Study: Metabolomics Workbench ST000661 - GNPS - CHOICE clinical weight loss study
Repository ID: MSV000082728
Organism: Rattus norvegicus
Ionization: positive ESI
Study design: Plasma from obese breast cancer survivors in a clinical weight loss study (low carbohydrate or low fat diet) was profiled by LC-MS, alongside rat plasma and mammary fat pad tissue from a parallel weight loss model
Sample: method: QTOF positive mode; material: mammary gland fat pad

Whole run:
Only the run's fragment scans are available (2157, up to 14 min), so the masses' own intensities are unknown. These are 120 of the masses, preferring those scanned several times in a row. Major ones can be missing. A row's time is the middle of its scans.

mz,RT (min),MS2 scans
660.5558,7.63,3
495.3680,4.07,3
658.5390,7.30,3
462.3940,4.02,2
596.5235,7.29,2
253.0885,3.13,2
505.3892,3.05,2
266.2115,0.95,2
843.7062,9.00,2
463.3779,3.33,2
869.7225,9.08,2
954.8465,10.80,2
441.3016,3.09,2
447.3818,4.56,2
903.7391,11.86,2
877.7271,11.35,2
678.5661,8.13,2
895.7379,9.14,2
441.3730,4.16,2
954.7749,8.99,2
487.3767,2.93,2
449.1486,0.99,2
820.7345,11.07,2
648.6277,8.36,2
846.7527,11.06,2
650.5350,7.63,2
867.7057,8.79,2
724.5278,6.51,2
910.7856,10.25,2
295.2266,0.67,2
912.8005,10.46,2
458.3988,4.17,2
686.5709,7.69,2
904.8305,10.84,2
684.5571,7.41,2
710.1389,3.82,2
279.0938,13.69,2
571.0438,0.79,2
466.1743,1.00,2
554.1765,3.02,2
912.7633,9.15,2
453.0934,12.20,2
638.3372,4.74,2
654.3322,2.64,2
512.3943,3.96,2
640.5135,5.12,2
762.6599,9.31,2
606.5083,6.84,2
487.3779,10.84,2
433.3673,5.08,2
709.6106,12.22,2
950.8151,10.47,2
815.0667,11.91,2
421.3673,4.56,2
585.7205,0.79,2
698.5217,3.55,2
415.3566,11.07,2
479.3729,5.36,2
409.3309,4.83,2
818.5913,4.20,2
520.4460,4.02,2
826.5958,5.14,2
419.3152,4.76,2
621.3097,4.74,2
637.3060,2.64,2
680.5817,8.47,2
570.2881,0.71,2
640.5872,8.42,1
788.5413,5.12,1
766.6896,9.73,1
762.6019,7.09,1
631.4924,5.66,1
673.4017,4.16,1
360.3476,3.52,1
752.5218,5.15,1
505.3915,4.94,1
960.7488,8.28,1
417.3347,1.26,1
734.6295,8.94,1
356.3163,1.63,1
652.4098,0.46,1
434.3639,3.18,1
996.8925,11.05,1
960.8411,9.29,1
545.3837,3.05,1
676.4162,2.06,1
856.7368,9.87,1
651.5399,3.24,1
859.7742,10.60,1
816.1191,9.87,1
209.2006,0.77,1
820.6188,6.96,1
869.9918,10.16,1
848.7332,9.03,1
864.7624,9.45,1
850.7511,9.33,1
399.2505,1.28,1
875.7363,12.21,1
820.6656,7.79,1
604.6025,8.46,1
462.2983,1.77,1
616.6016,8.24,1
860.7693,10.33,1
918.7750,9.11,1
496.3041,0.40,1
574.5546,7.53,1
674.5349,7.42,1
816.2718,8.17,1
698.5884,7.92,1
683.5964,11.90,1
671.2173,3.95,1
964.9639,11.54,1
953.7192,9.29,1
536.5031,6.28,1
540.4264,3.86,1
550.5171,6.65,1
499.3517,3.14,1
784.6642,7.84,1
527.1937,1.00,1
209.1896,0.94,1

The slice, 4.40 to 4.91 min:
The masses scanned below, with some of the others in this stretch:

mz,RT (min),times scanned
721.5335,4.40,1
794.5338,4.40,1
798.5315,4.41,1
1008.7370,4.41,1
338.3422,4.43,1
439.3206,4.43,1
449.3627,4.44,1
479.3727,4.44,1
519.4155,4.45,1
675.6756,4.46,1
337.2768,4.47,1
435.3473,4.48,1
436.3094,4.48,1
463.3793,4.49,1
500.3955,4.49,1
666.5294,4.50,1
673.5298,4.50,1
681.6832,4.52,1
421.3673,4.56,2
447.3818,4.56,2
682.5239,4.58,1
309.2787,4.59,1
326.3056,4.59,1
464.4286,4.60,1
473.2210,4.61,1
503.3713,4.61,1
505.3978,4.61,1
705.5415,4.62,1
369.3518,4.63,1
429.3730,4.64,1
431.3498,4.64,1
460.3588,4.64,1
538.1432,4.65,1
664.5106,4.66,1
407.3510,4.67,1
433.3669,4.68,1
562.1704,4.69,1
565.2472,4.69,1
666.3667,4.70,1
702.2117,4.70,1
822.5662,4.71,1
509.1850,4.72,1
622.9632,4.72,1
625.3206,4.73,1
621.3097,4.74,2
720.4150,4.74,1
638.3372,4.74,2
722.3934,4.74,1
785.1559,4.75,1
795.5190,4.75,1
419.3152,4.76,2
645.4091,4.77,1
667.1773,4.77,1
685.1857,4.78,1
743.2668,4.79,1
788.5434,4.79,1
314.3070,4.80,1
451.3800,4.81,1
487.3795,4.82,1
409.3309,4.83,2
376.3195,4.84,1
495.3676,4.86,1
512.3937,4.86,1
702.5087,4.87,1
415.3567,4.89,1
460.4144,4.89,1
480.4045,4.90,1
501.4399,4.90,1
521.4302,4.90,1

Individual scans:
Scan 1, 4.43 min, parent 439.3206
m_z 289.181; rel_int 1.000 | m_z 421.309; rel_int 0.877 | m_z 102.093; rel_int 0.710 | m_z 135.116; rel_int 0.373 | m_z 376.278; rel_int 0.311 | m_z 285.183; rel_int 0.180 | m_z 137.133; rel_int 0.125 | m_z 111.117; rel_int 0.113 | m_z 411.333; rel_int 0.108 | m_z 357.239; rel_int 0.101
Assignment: By mass alone: 137.133 C10H17+, 135.116 C10H15+, 111.117 C8H15+.

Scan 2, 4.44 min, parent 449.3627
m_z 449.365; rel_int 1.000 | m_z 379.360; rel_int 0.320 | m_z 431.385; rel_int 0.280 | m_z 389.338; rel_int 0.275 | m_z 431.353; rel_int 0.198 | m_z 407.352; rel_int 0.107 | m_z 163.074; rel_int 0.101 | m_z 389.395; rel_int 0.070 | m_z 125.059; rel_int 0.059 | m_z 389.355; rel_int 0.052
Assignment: Losses from the precursor: H2O to 431.353, C2H2O to 407.352.

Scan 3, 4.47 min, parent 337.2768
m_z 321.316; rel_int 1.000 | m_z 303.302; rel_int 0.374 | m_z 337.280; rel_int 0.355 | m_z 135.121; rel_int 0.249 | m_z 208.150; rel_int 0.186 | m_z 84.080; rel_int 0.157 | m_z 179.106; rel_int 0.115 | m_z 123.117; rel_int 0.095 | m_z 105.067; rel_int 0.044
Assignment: By mass alone: 123.117 C9H15+, 84.080 C5H10N+.

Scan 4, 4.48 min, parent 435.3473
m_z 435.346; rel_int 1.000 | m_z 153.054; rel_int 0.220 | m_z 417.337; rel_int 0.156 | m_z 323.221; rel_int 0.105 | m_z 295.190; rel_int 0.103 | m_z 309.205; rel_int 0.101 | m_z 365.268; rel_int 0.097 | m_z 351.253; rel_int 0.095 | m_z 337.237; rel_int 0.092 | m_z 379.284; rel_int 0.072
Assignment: Best ion formula, uncertain: C27H47O4+.
Peaks: 153.054 C8H9O3+ | 295.190 C17H27O4+ | 309.205 C18H29O4+ | 323.221 C19H31O4+ | 337.237 C20H33O4+ | 351.253 C21H35O4+ | 365.268 C22H37O4+ | 379.284 C23H39O4+ | 417.337 C27H45O3+ | 435.346 precursor

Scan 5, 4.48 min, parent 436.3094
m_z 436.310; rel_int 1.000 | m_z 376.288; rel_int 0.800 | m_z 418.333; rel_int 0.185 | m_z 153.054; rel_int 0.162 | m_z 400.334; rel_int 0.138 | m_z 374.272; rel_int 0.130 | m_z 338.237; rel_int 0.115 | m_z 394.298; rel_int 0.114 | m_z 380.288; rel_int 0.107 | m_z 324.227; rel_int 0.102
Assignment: Losses from the precursor: HCl to 400.334, C2H2O to 394.298, C2H4O2 to 376.288.

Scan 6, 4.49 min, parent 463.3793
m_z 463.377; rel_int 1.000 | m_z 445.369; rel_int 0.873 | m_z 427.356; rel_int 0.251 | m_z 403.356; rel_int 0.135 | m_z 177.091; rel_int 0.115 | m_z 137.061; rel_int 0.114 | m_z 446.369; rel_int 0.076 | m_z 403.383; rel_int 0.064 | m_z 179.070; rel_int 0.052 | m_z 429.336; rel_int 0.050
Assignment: C29H51O4+; most likely C29H50O4 as [M+H]+. No structure assigned.
Peaks: 177.091 C11H13O2+ | 179.070 C10H11O3+ | 403.356 C27H47O2+ | 427.356 C29H47O2+ | 429.336 C28H45O3+ | 445.369 C29H49O3+ | 463.377 precursor
Ranked candidates for C29H50O4 [M+H]+: CC1=C(C)C(=O)C2(CCC(C)(O)CCCC(C)CCCC(C)CCCC(C)C)OC2(C)C1=O, p=12% | Alpha-Tocospiro A, CC(=O)C1(O)C(C)=C(C)C(=O)C12CCC(C)(CCCC(C)CCCC(C)CCCC(C)C)O2, p=11% | CC1=C(CCC(C)(O)CCCC(C)CCCC(C)CCCC(C)C)C(=O)C2(C)OC2(C)C1=O, p=11% | CC(=O)C12OC(C)(CCCC(C)CCCC(C)CCCC(C)C)CCC1(O)C(=O)C(C)=C2C, p=5% | CC1=C2CCC(C)(CCCC(C)CCCC(C)CCCC(C)C)OC23OC3(C)C(C)(O)C1=O, p=3% | none of these, p=58%

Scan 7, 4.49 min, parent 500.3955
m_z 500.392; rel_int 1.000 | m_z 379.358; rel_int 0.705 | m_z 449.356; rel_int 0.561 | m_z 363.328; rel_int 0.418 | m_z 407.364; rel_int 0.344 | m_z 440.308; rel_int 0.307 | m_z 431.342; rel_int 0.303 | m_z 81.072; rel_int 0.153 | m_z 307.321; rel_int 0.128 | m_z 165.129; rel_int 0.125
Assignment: No confident match or formula.

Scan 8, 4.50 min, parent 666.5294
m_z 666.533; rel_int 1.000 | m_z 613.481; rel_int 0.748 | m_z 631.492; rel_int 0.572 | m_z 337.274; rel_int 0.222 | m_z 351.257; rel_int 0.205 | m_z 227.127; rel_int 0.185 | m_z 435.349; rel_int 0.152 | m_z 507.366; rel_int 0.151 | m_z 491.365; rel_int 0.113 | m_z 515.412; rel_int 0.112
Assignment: Best ion formula, uncertain: C39H72NO7+.
Peaks: 227.127 C12H19O4+ | 337.274 C21H37O3+ | 351.257 C24H33NO+• | 435.349 C27H47O4+ | 507.366 C30H51O6+ | 613.481 C39H65O5+ | 631.492 C39H67O6+ | 666.533 precursor

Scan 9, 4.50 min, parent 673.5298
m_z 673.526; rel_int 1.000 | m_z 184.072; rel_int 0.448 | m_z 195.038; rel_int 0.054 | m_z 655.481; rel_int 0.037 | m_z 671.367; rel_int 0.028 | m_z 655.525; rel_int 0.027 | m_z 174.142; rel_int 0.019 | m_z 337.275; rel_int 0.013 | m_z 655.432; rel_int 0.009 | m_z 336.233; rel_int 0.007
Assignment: Level 3: SM 32:2;O2 | C37H73N2O6P | [M+H]+. Sum composition; the individual chains are not resolved.
Peaks: 184.072 C5H15NO4P+ | 673.526 precursor

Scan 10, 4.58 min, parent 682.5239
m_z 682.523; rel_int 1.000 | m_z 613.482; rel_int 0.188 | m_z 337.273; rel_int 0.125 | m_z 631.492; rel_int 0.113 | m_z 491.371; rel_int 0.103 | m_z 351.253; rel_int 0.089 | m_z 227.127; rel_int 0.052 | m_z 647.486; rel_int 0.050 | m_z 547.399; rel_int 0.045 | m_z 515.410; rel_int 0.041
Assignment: Losses from the precursor: H2O + NH3 to 647.486.

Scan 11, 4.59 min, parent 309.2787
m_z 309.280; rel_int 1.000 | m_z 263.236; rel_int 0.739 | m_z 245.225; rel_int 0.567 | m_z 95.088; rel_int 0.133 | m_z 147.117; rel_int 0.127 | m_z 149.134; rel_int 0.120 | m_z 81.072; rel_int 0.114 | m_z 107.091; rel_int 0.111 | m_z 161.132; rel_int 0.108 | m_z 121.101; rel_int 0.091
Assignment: C20H37O2+; most likely C20H36O2 as [M+H]+. No structure assigned. Likely class: Fatty Acyls.
Peaks: 121.101 C9H13+ | 147.117 C11H15+ | 149.134 C11H17+ | 161.132 C12H17+ | 263.236 C18H31O+ | 309.280 precursor

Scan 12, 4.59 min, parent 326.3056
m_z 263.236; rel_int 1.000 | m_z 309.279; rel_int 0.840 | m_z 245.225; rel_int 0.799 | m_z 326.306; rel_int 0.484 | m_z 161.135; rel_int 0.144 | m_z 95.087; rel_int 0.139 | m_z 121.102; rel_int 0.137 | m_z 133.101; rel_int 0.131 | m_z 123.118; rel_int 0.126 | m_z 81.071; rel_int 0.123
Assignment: Comes out with scan 11, and together they fit one molecule, C20H36O2, as [M+H]+ there and [M+NH4]+ here. So this ion is probably C20H40NO2+.
Peaks: 121.102 C9H13+ | 123.118 C9H15+ | 133.101 C10H13+ | 263.236 C18H31O+ | 309.279 C20H37O2+ | 326.306 precursor

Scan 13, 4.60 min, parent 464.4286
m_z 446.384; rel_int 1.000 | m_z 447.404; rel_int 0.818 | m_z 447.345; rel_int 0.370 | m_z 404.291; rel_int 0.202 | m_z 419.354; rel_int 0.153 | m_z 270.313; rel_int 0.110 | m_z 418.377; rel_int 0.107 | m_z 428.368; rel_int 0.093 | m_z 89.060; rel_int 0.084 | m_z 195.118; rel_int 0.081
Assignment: Losses from the precursor: NH3 to 447.404. By mass alone: 89.060 C4H9O2+.

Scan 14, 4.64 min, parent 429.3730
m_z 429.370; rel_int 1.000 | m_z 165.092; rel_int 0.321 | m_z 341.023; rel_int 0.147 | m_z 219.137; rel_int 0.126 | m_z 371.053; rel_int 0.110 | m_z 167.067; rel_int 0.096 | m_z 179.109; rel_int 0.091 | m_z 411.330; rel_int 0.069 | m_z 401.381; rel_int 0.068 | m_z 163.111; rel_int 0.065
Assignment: Losses from the precursor: CO to 401.381.

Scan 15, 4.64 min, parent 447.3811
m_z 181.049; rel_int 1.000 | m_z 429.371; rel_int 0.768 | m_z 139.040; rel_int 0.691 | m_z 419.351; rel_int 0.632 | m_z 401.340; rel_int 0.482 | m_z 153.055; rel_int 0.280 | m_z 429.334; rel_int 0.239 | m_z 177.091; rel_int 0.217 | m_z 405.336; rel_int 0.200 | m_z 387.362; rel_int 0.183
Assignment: Best ion formula, uncertain: C29H51O3+. This scan alone may not settle the call.
Peaks: 139.040 C7H7O3+ | 153.055 C8H9O3+ | 177.091 C11H13O2+ | 387.362 C27H47O+ | 401.340 C27H45O2+ | 405.336 C26H45O3+ | 419.351 C27H47O3+ | 429.371 C29H49O2+
Ranked candidates for C29H50O3 [M+H]+: Tocopherylquinone, CC1=C(C)C(=O)C(CCC(C)(O)CCCC(C)CCCC(C)CCCC(C)C)=C(C)C1=O, p=16% | CC1=C(C)C(=O)C2(CCC(C)CCCC(C)CCCC(C)CCCC(C)C)OC2(C)C1=O, p=6% | CC1=C(C)C2(O)OC(C)(CCCC(C)CCCC(C)CCCC(C)C)CCC2=C(C)C1=O, p=5% | CC1=C(C)C2=C(CCC(C)(CCCC(C)CCCC(C)CCCC(C)C)O2)C(C)(O)C1=O, p=5% | CCCCCCCCCCCCCCCCC1(C)CCC2=C(C)C(=O)C(C)=C(C)C2(O)O1, p=4% | none of these, p=64%

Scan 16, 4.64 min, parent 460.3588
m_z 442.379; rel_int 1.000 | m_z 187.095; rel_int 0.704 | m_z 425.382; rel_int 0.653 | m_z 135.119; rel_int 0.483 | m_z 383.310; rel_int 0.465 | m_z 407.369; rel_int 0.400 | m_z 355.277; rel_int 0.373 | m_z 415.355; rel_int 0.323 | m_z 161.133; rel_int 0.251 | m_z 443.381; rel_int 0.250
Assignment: By mass alone: 161.133 C12H17+.

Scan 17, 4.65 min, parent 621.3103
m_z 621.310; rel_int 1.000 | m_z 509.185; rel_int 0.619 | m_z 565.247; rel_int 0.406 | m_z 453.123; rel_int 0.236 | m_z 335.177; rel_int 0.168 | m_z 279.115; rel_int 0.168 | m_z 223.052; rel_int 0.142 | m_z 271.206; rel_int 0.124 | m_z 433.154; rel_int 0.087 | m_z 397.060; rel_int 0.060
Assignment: C33H51O7P2+; most likely C33H50O7P2 as [M+H]+. No structure assigned. Likely class: Benzene and substituted derivatives.
Peaks: 223.052 C11H12O3P+ | 271.206 C19H27O+ | 279.115 C15H20O3P+ | 397.060 C17H19O7P2+ | 433.154 C19H31O7P2+ | 453.123 C21H27O7P2+ | 509.185 C25H35O7P2+ | 565.247 C29H43O7P2+ | 621.310 precursor

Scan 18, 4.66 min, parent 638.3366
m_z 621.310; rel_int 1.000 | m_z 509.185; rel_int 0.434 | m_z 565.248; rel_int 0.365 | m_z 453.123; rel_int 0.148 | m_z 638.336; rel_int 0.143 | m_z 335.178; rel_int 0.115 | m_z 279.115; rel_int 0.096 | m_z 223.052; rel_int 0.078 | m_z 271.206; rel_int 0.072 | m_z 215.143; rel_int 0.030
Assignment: Comes out with scan 17, and together they fit one molecule, C33H50O7P2, as [M+H]+ there and [M+NH4]+ here. The ion is then C33H54NO7P2+.
Peaks: 223.052 C11H12O3P+ | 271.206 C19H27O+ | 279.115 C15H20O3P+ | 335.178 C19H28O3P+ | 453.123 C21H27O7P2+ | 509.185 C25H35O7P2+ | 565.248 C29H43O7P2+ | 621.310 C33H51O7P2+ | 638.336 precursor
Ranked candidates for C33H50O7P2 [M+NH4]+: CC(C)(C)c1ccc(OP2OCC3(CO2)COP(=O)(Oc2ccc(C(C)(C)C)cc2C(C)(C)C)OC3)c(C(C)(C)C)c1, p=39% | none of these, p=61%

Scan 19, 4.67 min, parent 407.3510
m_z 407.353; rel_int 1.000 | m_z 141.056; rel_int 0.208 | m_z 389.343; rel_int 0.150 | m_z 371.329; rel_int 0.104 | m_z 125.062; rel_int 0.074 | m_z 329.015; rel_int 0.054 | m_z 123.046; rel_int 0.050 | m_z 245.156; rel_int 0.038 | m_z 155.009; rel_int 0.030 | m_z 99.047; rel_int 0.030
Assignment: Losses from the precursor: H2O to 389.343. By mass alone: 141.056 C7H9O3+.

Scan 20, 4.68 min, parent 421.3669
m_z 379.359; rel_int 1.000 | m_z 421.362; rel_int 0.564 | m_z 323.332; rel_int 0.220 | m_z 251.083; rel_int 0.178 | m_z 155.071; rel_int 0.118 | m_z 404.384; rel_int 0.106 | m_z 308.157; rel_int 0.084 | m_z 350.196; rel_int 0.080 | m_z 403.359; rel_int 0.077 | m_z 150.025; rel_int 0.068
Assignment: Ranked ion formulas (unconfirmed): C27H49O3+ 0.93. If right, neutral C27H48O3, [M+H]+. If C27H49O3+: fragment formulas: 403.359 C27H47O2+, 379.359 C25H47O2+, 323.332 C22H43O+, 155.071 C8H11O3+. Losses from the precursor: C2H2O to 379.359.

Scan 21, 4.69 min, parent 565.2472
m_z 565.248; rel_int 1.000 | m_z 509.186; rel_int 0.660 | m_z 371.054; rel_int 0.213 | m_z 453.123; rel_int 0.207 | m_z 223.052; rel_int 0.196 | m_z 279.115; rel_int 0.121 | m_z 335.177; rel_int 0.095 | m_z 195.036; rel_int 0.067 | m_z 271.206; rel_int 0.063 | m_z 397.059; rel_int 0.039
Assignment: Best ion formula, uncertain: C29H43O7P2+.
Peaks: 223.052 C11H12O3P+ | 271.206 C19H27O+ | 279.115 C15H20O3P+ | 397.059 C17H19O7P2+ | 453.123 C21H27O7P2+ | 509.186 C25H35O7P2+ | 565.248 precursor

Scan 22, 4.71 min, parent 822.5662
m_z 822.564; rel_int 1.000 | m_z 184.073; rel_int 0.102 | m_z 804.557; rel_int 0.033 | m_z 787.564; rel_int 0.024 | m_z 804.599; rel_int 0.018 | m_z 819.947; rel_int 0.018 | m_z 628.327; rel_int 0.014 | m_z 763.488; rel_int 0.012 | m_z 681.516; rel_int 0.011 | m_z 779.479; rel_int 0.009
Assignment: C46H81NO9P+; most likely C46H80NO9P as [M+H]+. No structure assigned.
Peaks: 184.073 C5H15NO4P+ | 763.488 C43H72O9P+ | 804.557 C46H79NO8P+ | 822.564 precursor

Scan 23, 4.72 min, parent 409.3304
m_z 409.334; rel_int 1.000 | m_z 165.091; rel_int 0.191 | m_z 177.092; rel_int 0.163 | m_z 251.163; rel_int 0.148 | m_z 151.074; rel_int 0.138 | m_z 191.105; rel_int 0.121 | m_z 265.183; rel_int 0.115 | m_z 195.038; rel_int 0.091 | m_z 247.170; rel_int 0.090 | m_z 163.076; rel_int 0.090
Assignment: Best ion formula, uncertain: C25H45O4+.

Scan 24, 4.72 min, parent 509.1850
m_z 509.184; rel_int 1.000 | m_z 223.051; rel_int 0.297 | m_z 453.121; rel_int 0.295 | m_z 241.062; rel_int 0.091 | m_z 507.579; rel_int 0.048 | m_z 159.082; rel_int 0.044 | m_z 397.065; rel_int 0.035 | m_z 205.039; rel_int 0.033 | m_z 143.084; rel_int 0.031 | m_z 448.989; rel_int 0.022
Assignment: Likely metal adduct ion.

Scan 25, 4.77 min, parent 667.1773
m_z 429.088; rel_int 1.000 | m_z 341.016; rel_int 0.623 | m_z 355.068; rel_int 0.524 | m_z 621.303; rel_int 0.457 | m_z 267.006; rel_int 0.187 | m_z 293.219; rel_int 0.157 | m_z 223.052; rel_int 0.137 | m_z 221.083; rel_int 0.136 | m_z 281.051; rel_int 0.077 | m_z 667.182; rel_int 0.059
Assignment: Likely siloxane background ion.

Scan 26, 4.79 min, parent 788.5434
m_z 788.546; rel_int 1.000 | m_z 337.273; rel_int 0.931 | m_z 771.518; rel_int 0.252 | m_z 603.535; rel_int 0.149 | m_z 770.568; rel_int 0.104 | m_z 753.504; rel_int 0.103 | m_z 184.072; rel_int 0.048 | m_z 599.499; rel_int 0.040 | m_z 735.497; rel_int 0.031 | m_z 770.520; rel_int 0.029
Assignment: C42H79NO10P+; most likely C42H75O10P as [M+NH4]+. No structure assigned.
Peaks: 337.273 C21H37O3+ | 603.535 C39H71O4+ | 753.504 C42H74O9P+ | 771.518 C42H76O10P+ | 788.546 precursor

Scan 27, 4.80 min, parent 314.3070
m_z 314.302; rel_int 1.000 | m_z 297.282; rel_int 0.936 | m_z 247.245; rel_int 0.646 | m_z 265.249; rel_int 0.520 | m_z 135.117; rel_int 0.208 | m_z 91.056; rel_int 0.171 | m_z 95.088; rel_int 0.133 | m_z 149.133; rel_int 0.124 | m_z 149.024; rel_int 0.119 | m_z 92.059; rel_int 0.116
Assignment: Losses from the precursor: NH3 to 297.282.

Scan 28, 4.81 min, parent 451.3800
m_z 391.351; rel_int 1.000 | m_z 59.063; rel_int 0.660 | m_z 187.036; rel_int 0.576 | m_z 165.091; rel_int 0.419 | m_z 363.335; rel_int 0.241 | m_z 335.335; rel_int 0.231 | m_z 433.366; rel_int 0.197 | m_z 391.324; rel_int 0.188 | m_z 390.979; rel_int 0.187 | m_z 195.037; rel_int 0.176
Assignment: Not annotated.

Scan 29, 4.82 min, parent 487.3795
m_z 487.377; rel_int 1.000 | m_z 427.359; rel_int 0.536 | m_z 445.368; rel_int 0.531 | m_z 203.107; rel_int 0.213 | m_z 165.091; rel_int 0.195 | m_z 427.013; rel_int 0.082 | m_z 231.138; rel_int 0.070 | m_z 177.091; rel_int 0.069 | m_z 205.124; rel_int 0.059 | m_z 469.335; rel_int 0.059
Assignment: The ion is C31H51O4+. Likely class: Prenol lipids.
Peaks: 165.091 C10H13O2+ | 177.091 C11H13O2+ | 203.107 C13H15O2+ | 205.124 C13H17O2+ | 231.138 C15H19O2+ | 427.359 C29H47O2+ | 445.368 C29H49O3+ | 487.377 precursor

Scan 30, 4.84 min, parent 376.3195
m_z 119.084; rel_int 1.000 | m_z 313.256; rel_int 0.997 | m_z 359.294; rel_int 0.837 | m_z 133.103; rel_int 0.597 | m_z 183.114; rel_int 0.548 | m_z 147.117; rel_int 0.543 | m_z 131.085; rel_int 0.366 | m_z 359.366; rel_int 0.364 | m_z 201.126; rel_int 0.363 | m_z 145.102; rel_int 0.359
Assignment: Losses from the precursor: NH3 to 359.294. By mass alone: 147.117 C11H15+, 145.102 C11H13+, 131.085 C10H11+.

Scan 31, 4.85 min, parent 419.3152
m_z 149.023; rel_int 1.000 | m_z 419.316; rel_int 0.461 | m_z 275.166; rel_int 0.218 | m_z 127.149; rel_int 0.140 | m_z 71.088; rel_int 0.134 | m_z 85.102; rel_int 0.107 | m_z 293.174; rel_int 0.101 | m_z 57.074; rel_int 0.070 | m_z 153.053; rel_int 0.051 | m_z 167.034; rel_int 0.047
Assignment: Likely Diisononyl phthalate, CC(C)CCCCCCOC(=O)c1ccccc1C(=O)OCCCCCCC(C)C or a close isomer (C26H42O4, [M+H]+). Likely class: Benzene and substituted derivatives.
Peaks: 127.149 C9H19+ | 149.023 C8H5O3+ | 167.034 C8H7O4+ | 275.166 C17H23O3+ | 293.174 C17H25O4+ | 419.316 precursor

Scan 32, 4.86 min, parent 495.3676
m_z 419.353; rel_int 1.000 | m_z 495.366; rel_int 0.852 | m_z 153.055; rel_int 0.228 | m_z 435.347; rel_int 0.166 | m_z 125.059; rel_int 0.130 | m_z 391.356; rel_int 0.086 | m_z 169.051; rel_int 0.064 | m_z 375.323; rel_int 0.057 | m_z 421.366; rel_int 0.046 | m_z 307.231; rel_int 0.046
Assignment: The ion is C29H51O6+. Another ion of the same compound would help confirm this.
Peaks: 125.059 C7H9O2+ | 153.055 C8H9O3+ | 169.051 C8H9O4+ | 391.356 C26H47O2+ | 419.353 C27H47O3+ | 421.366 C27H49O3+ | 435.347 C27H47O4+ | 495.366 precursor

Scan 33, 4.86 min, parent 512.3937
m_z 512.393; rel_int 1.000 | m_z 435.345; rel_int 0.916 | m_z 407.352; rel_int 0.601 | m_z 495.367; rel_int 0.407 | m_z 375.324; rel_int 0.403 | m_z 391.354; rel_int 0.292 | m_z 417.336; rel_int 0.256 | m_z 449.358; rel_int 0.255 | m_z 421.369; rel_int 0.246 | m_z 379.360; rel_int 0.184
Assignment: C29H54NO6+; most likely C29H50O6 as [M+NH4]+. No structure assigned.
Peaks: 375.324 C25H43O2+ | 379.360 C25H47O2+ | 407.352 C26H47O3+ | 417.336 C27H45O3+ | 421.369 C27H49O3+ | 435.345 C27H47O4+ | 495.367 C29H51O6+ | 512.393 precursor

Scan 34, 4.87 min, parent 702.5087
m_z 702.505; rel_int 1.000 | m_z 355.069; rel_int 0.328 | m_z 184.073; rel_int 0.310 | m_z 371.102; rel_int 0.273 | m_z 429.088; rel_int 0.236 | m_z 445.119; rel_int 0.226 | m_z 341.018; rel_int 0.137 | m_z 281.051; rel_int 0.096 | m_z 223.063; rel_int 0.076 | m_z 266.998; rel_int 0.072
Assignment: [M+H]+ of PC 30:2, C38H72NO8P (rule-based lipid annotation).
Peaks: 184.073 C5H15NO4P+ | 223.063 C14H9NO2+• | 702.505 precursor

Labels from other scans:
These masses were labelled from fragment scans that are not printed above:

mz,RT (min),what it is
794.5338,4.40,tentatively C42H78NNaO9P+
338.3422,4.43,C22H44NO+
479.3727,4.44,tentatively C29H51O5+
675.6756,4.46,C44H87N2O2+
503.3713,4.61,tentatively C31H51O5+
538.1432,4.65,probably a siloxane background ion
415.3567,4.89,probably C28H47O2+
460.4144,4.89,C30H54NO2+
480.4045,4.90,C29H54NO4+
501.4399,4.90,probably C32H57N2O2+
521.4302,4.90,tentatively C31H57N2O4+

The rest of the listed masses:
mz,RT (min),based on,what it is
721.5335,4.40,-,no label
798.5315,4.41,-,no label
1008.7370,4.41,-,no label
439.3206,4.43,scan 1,no label
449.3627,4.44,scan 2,no label
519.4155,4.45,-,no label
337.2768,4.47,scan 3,no label
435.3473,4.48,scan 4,tentatively C27H47O4+
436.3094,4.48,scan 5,no label
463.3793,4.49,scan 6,probably C29H50O4 [M+H]+
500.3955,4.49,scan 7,no label
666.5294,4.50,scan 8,tentatively C39H72NO7+
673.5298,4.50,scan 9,"SM 32:2;O2, C37H73N2O6P [M+H]+"
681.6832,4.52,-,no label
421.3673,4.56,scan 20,no label
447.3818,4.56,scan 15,tentatively C29H51O3+
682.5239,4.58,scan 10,no label
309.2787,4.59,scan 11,probably C20H36O2 [M+H]+
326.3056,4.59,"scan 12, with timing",probably [M+NH4]+ of the molecule that gives 309.2787 (C20H36O2)
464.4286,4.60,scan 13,no label
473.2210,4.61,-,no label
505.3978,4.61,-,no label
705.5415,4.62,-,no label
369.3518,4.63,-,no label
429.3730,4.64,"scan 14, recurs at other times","no label (perhaps background, or a peak's tail)"
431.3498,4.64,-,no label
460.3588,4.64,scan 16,no label
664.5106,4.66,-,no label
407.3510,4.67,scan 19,no label
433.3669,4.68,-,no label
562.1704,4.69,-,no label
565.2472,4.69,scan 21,tentatively C29H43O7P2+
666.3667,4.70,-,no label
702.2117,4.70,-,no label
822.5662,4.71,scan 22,probably C46H80NO9P [M+H]+
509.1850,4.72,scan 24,probably a metal adduct ion
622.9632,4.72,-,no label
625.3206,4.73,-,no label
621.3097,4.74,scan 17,probably C33H50O7P2 [M+H]+
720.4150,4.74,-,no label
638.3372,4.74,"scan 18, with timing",probably [M+NH4]+ of the molecule that gives 621.3097 (C33H50O7P2)
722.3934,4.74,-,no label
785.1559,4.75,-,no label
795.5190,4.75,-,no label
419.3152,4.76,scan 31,"likely Diisononyl phthalate or an isomer, C26H42O4 [M+H]+, usually a lab contaminant"
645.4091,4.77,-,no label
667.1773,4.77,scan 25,probably a siloxane background ion
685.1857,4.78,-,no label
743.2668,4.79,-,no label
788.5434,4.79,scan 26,probably C42H75O10P [M+NH4]+
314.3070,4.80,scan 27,no label
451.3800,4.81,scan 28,no label
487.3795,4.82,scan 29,C31H51O4+
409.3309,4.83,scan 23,tentatively C25H45O4+
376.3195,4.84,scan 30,no label
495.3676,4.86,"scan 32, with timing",probably [M+H]+ of the molecule that gives 512.3937 (C29H50O6)
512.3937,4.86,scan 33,probably C29H50O6 [M+NH4]+
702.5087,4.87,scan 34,"PC 30:2, C38H72NO8P [M+H]+"

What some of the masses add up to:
- At 4.59 min, 2 masses probably come from one molecule, C20H36O2: 309.2787 [M+H]+ and 326.3056 [M+NH4]+.
- At 4.74 min, 2 masses probably come from one molecule, C33H50O7P2: 621.3097 [M+H]+ and 638.3372 [M+NH4]+.
- At 4.86 min, 2 masses probably come from one molecule, C29H50O6: 512.3937 [M+NH4]+ and 495.3676 [M+H]+.